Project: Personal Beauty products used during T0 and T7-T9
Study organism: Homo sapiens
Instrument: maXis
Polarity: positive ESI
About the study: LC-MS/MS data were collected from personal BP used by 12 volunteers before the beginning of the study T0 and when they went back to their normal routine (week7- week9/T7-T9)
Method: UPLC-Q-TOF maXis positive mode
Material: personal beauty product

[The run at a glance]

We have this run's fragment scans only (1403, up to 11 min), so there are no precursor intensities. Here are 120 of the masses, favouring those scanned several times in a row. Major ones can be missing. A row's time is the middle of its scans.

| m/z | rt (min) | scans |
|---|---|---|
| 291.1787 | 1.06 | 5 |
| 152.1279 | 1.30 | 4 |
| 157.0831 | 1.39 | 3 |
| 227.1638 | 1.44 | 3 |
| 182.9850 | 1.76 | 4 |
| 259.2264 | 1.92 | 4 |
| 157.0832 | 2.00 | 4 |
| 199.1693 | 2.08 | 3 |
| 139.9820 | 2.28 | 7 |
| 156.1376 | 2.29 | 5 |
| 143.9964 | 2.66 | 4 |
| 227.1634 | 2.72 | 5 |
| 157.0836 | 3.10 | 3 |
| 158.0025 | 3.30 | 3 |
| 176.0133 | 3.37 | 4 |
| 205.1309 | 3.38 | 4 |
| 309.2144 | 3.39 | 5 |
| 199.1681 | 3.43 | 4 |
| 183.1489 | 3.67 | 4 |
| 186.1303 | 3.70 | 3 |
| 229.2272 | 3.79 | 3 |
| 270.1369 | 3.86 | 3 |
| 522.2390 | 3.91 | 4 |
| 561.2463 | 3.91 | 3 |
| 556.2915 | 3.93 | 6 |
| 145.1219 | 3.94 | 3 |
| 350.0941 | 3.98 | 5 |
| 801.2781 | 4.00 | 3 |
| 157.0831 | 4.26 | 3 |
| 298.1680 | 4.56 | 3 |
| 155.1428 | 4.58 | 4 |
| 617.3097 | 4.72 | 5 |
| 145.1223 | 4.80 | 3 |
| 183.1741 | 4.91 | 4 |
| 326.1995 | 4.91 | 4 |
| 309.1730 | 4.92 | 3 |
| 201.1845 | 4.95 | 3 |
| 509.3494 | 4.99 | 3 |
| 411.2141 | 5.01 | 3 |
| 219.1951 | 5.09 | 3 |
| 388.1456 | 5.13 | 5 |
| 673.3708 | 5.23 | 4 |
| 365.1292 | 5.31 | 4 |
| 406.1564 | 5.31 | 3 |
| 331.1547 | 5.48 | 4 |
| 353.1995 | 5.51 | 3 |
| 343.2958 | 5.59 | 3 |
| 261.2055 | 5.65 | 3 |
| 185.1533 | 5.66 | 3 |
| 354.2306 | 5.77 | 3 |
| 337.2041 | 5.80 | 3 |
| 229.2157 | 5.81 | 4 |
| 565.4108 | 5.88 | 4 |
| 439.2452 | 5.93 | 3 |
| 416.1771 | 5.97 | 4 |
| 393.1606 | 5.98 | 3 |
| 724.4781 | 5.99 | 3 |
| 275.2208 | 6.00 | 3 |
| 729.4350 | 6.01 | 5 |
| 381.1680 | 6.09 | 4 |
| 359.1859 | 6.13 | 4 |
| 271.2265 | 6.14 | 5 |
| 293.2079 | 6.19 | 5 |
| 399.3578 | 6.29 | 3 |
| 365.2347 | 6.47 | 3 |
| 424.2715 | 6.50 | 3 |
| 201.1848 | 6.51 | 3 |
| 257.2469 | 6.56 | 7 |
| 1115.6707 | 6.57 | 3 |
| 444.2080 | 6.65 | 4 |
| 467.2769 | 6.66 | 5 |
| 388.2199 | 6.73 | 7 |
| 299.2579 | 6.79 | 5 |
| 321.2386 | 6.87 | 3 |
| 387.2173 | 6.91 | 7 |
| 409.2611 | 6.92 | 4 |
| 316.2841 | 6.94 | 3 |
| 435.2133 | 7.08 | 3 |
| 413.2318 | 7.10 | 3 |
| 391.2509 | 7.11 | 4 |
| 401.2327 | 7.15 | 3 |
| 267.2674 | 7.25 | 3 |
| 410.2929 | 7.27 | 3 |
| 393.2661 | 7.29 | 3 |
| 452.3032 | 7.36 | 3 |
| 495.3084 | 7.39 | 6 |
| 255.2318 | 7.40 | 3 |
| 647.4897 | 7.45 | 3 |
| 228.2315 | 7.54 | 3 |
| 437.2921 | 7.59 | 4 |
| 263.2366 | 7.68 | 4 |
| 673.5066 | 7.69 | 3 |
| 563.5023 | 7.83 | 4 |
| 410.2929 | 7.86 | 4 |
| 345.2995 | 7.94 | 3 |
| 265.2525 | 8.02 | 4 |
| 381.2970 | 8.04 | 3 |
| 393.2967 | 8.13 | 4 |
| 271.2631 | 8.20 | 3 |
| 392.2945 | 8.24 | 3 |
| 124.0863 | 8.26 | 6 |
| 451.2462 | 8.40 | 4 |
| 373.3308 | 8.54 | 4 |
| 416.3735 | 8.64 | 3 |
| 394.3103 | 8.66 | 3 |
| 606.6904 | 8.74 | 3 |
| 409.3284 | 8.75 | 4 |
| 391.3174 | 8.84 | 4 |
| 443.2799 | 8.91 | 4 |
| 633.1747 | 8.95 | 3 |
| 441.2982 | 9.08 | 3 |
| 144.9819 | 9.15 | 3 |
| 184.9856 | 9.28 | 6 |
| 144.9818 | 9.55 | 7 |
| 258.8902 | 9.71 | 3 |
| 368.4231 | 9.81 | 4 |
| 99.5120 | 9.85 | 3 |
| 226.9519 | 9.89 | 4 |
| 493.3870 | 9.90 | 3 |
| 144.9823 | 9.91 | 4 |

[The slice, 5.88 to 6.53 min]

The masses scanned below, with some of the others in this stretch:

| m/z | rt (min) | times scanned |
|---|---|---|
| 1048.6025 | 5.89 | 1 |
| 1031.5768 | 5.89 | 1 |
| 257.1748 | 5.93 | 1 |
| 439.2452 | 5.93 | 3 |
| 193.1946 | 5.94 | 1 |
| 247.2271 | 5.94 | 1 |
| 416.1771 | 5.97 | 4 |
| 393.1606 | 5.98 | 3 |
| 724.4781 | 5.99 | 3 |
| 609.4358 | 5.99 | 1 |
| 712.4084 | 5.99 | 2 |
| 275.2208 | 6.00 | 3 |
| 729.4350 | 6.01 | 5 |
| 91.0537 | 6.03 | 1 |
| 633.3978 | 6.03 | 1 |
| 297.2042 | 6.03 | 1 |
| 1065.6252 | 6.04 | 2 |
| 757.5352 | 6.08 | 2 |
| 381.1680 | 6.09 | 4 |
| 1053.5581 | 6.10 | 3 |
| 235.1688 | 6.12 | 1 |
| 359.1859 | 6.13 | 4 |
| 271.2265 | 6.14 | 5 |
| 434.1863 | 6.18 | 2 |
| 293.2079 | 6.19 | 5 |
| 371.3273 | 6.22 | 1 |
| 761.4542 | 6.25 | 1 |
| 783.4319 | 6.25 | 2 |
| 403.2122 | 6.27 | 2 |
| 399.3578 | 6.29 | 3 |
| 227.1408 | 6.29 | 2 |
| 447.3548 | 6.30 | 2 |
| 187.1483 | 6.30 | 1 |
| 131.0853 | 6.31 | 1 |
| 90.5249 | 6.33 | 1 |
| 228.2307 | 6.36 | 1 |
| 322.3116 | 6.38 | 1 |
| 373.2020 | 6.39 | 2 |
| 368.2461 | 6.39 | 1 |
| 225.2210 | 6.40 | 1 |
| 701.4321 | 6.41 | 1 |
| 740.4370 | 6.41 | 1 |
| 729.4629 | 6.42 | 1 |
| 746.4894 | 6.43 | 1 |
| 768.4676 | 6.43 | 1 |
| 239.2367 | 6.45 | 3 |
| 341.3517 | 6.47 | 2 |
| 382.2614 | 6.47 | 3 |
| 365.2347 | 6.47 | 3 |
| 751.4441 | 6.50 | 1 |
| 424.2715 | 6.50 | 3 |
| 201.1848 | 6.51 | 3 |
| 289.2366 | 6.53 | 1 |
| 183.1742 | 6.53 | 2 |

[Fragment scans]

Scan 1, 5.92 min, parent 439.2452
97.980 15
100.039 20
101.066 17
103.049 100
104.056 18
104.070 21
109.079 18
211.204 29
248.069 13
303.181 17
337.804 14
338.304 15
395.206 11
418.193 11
By mass alone: 104.070 C4H10NO2+, 103.049 C3H7N2O2+, 100.039 C4H6NO2+. Ranked ion formulas (unconfirmed): C22H35N2O7+ 0.09. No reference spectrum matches.

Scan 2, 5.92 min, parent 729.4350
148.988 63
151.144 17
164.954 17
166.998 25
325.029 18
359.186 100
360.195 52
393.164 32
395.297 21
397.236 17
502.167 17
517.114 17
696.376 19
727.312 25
Formula: undetermined. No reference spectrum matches.

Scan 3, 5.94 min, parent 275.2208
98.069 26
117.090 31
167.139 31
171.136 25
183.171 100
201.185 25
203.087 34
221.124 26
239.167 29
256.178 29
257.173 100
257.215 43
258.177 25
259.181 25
Best ion formula, uncertain: C15H31O4+. Some main peaks are unassigned, so the spectrum may be mixed.

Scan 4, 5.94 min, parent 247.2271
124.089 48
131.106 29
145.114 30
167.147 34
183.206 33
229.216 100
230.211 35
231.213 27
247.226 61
Ion formula C14H31O3+; adduct and structure open. A better scan would help confirm this.

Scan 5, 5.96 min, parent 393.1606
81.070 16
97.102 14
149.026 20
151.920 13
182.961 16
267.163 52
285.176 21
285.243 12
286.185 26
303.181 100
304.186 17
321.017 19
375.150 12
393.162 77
Precursor loses H2O to 375.150. By mass alone: 97.102 C7H13+, 81.070 C6H9+. Formula: undetermined. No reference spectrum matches.

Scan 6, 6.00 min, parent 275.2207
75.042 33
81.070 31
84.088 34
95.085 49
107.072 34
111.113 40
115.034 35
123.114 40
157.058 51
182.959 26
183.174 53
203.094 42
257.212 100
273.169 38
[M+H]+ of MG 12:0, C15H30O4. Some main peaks are unassigned, so the spectrum may be mixed.

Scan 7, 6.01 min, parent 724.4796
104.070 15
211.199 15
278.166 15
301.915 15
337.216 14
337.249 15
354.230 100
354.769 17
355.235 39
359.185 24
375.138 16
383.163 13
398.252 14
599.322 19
By mass alone: 104.070 C4H10NO2+. Ranked ion formulas (unconfirmed): C43H66NO8+ 0.10. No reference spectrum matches.

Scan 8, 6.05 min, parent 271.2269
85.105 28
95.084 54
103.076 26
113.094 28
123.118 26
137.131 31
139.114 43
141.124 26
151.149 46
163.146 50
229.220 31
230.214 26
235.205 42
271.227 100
Best ion formula, uncertain: C16H31O3+. Some main peaks are unassigned, so the spectrum may be mixed.

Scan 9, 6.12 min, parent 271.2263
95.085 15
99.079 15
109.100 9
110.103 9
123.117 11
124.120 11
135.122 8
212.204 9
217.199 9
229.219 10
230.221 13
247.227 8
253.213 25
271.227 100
Best ion formula, uncertain: C16H31O3+.

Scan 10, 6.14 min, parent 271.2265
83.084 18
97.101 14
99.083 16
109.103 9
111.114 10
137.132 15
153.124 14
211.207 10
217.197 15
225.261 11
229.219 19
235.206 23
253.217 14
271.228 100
Ion formula C16H31O3+; adduct and structure open.

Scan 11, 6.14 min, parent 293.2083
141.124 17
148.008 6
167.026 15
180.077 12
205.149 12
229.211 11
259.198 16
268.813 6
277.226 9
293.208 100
Ion formula C16H30NaO3+; adduct and structure open. Another ion of the same compound would help confirm this.

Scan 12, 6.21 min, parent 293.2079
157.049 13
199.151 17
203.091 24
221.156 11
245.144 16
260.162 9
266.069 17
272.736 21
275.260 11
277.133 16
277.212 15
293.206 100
Best ion formula, uncertain: C16H30NaO3+. Another ion of the same compound would help confirm this.

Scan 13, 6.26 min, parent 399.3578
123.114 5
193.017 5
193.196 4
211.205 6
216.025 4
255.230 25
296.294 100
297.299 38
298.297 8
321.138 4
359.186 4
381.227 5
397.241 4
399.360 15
C23H47N2O3+; most likely C23H46N2O3 as [M+H]+. No structure assigned. Likely class: Carboxylic acids and derivatives.
Chance of each structure for C23H46N2O3 [M+H]+: 0.50 pendecamaine, CCCCCCCCCCCCCCCC(=O)NCCC[N+](C)(C)CC(=O)[O-] | 0.50 other
Peak assignments: 399.360 C23H47N2O3+ (precursor) | 296.294 C19H38NO+ | 255.230 C16H31O2+ | 211.205 C14H27O+

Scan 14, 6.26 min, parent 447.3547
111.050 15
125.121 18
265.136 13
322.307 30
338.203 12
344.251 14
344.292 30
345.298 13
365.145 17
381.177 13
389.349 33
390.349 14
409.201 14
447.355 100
Best ion formula, uncertain: C25H48N2NaO3+. Another ion of the same compound would help confirm this.

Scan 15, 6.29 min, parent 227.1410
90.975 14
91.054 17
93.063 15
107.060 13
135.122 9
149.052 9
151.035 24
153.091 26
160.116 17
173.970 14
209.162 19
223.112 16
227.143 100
Best ion formula, uncertain: C16H19O+. Possibly formed in the source. Some main peaks are unassigned, so the spectrum may be mixed.

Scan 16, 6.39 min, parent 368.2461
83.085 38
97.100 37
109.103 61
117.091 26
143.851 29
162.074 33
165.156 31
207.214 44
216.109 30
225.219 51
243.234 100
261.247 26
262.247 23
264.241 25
By mass alone: 97.100 C7H13+, 83.085 C6H11+. Formula: undetermined. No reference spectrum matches.

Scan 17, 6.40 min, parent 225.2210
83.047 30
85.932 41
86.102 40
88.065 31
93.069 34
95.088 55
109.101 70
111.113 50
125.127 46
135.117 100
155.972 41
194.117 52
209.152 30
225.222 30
Best ion formula, uncertain: C15H29O+. Some main peaks are unassigned, so the spectrum may be mixed.

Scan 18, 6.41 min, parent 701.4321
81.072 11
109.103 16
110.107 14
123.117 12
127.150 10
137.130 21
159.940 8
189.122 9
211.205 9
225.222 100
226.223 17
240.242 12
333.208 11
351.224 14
By mass alone: 123.117 C9H15+. Formula: undetermined. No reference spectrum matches.

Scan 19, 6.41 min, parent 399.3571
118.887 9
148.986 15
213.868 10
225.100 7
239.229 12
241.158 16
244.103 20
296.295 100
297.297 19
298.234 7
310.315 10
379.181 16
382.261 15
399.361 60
Best ion formula, uncertain: C23H47N2O3+.

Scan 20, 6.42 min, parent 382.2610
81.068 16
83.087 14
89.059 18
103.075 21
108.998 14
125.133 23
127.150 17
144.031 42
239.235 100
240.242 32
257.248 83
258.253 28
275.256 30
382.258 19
By mass alone: 125.133 C9H17+, 89.059 C4H9O2+. Often a marker: 89.059 (polyethylene glycol unit); isomers are possible. Formula: undetermined. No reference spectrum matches.

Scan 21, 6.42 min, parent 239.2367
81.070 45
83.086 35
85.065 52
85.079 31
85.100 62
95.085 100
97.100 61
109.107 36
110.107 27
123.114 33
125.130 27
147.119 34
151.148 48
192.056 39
By mass alone: 97.100 C7H13+, 83.086 C6H11+. Formula: undetermined. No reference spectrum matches.

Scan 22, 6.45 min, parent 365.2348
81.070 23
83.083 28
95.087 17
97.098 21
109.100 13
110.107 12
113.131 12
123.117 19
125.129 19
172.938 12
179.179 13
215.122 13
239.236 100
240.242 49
By mass alone: 123.117 C9H15+, 113.131 C8H17+, 95.087 C7H11+, 81.070 C6H9+. Ranked ion formulas (unconfirmed): C21H33O5+ 0.13. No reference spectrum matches.

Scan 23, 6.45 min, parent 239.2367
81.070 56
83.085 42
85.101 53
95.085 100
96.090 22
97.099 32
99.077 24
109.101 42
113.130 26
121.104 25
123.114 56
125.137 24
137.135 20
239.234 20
Ion formula C16H31O+; adduct and structure open. A better scan would help confirm this. Some main peaks are unassigned, so the spectrum may be mixed.

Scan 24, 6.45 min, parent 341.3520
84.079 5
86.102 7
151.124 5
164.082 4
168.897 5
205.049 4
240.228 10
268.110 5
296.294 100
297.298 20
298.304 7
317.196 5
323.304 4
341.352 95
[M+H]+ of C21H44N2O; a weak lead is N-[3-(dimethylamino)propyl]hexadecanamide, CCCCCCCCCCCCCCCC(=O)NCCCN(C)C or something close to it. A better scan would help confirm this.
Peak assignments: 341.352 C21H45N2O+ (precursor) | 296.294 C19H38NO+ (loss of C2H7N) | 84.079 C5H10N+

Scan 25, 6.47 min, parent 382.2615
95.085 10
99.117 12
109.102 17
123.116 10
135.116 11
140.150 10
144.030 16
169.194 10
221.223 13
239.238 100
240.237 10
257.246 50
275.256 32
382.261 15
By mass alone: 169.194 C12H25+, 109.102 C8H13+, 99.117 C7H15+, 95.085 C7H11+. Ranked ion formulas (unconfirmed): C21H36NO5+ 0.12. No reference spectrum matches.

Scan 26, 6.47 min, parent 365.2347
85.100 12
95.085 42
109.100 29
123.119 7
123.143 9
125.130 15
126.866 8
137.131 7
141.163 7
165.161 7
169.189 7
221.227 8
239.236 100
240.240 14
By mass alone: 141.163 C10H21+, 85.100 C6H13+. Ranked ion formulas (unconfirmed): C21H33O5+ 0.14. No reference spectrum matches.

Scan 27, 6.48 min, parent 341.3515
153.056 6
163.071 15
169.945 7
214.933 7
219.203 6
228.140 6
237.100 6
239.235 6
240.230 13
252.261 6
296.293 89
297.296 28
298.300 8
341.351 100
[M+H]+ of C21H44N2O; a weak lead is N-[3-(dimethylamino)propyl]hexadecanamide, CCCCCCCCCCCCCCCC(=O)NCCCN(C)C or something close to it. A better scan would help confirm this.
Peak assignments: 341.351 C21H45N2O+ (precursor) | 296.293 C19H38NO+ (loss of C2H7N) | 240.230 C15H30NO+ | 239.235 C16H31O+

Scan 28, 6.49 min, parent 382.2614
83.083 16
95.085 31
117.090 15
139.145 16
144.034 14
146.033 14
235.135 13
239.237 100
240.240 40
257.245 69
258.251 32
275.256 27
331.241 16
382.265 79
By mass alone: 95.085 C7H11+. Formula: undetermined. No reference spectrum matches.

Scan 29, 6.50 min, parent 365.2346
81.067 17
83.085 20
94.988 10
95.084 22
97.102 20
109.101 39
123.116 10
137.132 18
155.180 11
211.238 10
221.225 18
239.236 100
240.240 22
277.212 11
By mass alone: 155.180 C11H23+, 109.101 C8H13+, 97.102 C7H13+, 83.085 C6H11+. Ranked ion formulas (unconfirmed): C21H33O5+ 0.15; C18H37O5S+ 0.11. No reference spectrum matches.

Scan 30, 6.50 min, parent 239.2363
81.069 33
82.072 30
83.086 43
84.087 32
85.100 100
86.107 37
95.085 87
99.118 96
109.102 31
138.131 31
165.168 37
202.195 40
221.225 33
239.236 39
Best ion formula, uncertain: C16H31O+. Some main peaks are unassigned, so the spectrum may be mixed.

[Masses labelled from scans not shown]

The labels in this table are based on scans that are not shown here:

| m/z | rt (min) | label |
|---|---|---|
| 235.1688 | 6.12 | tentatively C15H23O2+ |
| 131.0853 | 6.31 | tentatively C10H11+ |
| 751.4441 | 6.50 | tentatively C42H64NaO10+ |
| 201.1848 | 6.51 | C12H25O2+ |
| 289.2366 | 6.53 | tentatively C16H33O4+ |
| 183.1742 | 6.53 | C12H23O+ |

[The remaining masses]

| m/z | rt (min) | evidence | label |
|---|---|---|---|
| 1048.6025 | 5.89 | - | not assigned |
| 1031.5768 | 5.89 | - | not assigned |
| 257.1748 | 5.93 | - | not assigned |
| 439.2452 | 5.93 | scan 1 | not assigned |
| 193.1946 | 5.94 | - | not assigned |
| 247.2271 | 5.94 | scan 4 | probably C14H31O3+ |
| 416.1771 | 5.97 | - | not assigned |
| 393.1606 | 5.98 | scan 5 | not assigned |
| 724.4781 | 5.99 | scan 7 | not assigned |
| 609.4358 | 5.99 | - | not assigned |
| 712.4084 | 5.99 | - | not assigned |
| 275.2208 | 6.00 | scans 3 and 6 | likely MG 12:0, C15H30O4 [M+H]+ (the spectrum may be mixed) |
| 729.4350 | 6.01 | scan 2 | not assigned |
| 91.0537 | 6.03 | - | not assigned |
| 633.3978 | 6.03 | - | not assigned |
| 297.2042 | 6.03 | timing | probably [M+Na]+ of the molecule that gives 275.2208 (likely MG 12:0) |
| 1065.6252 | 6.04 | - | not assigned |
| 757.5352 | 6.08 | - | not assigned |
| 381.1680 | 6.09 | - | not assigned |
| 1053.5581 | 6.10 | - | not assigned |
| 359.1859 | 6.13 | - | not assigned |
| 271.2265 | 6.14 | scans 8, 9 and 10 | tentatively C16H31O3+ (the spectrum may be mixed) |
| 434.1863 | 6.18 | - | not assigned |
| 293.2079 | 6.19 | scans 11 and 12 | probably C16H30NaO3+ |
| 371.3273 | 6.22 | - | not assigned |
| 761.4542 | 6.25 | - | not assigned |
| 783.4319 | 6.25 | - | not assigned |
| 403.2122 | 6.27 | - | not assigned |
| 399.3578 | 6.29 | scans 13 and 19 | probably C23H46N2O3 [M+H]+ |
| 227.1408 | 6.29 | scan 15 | tentatively C16H19O+ (the spectrum may be mixed) |
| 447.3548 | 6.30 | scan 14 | tentatively C25H48N2NaO3+ |
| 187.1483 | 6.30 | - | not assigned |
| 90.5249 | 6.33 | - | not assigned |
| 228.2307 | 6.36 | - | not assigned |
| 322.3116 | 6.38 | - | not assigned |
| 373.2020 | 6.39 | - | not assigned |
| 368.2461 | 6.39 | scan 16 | not assigned |
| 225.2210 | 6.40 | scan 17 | tentatively C15H29O+ (the spectrum may be mixed) |
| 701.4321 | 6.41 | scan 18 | not assigned |
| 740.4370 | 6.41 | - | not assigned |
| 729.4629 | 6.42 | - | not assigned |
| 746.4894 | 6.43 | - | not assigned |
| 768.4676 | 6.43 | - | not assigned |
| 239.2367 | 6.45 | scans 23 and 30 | probably C16H31O+ (the spectrum may be mixed) |
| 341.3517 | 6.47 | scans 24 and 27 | tentatively N-[3-(dimethylamino)propyl]hexadecanamide or an isomer, C21H44N2O [M+H]+, usually a lab contaminant |
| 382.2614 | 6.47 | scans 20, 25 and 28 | not assigned |
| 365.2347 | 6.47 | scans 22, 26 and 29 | not assigned |
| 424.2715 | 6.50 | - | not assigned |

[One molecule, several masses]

- At 6.00 min, 2 masses probably come from one molecule, likely MG 12:0 (C15H30O4): 275.2208 [M+H]+ and 297.2042 [M+Na]+.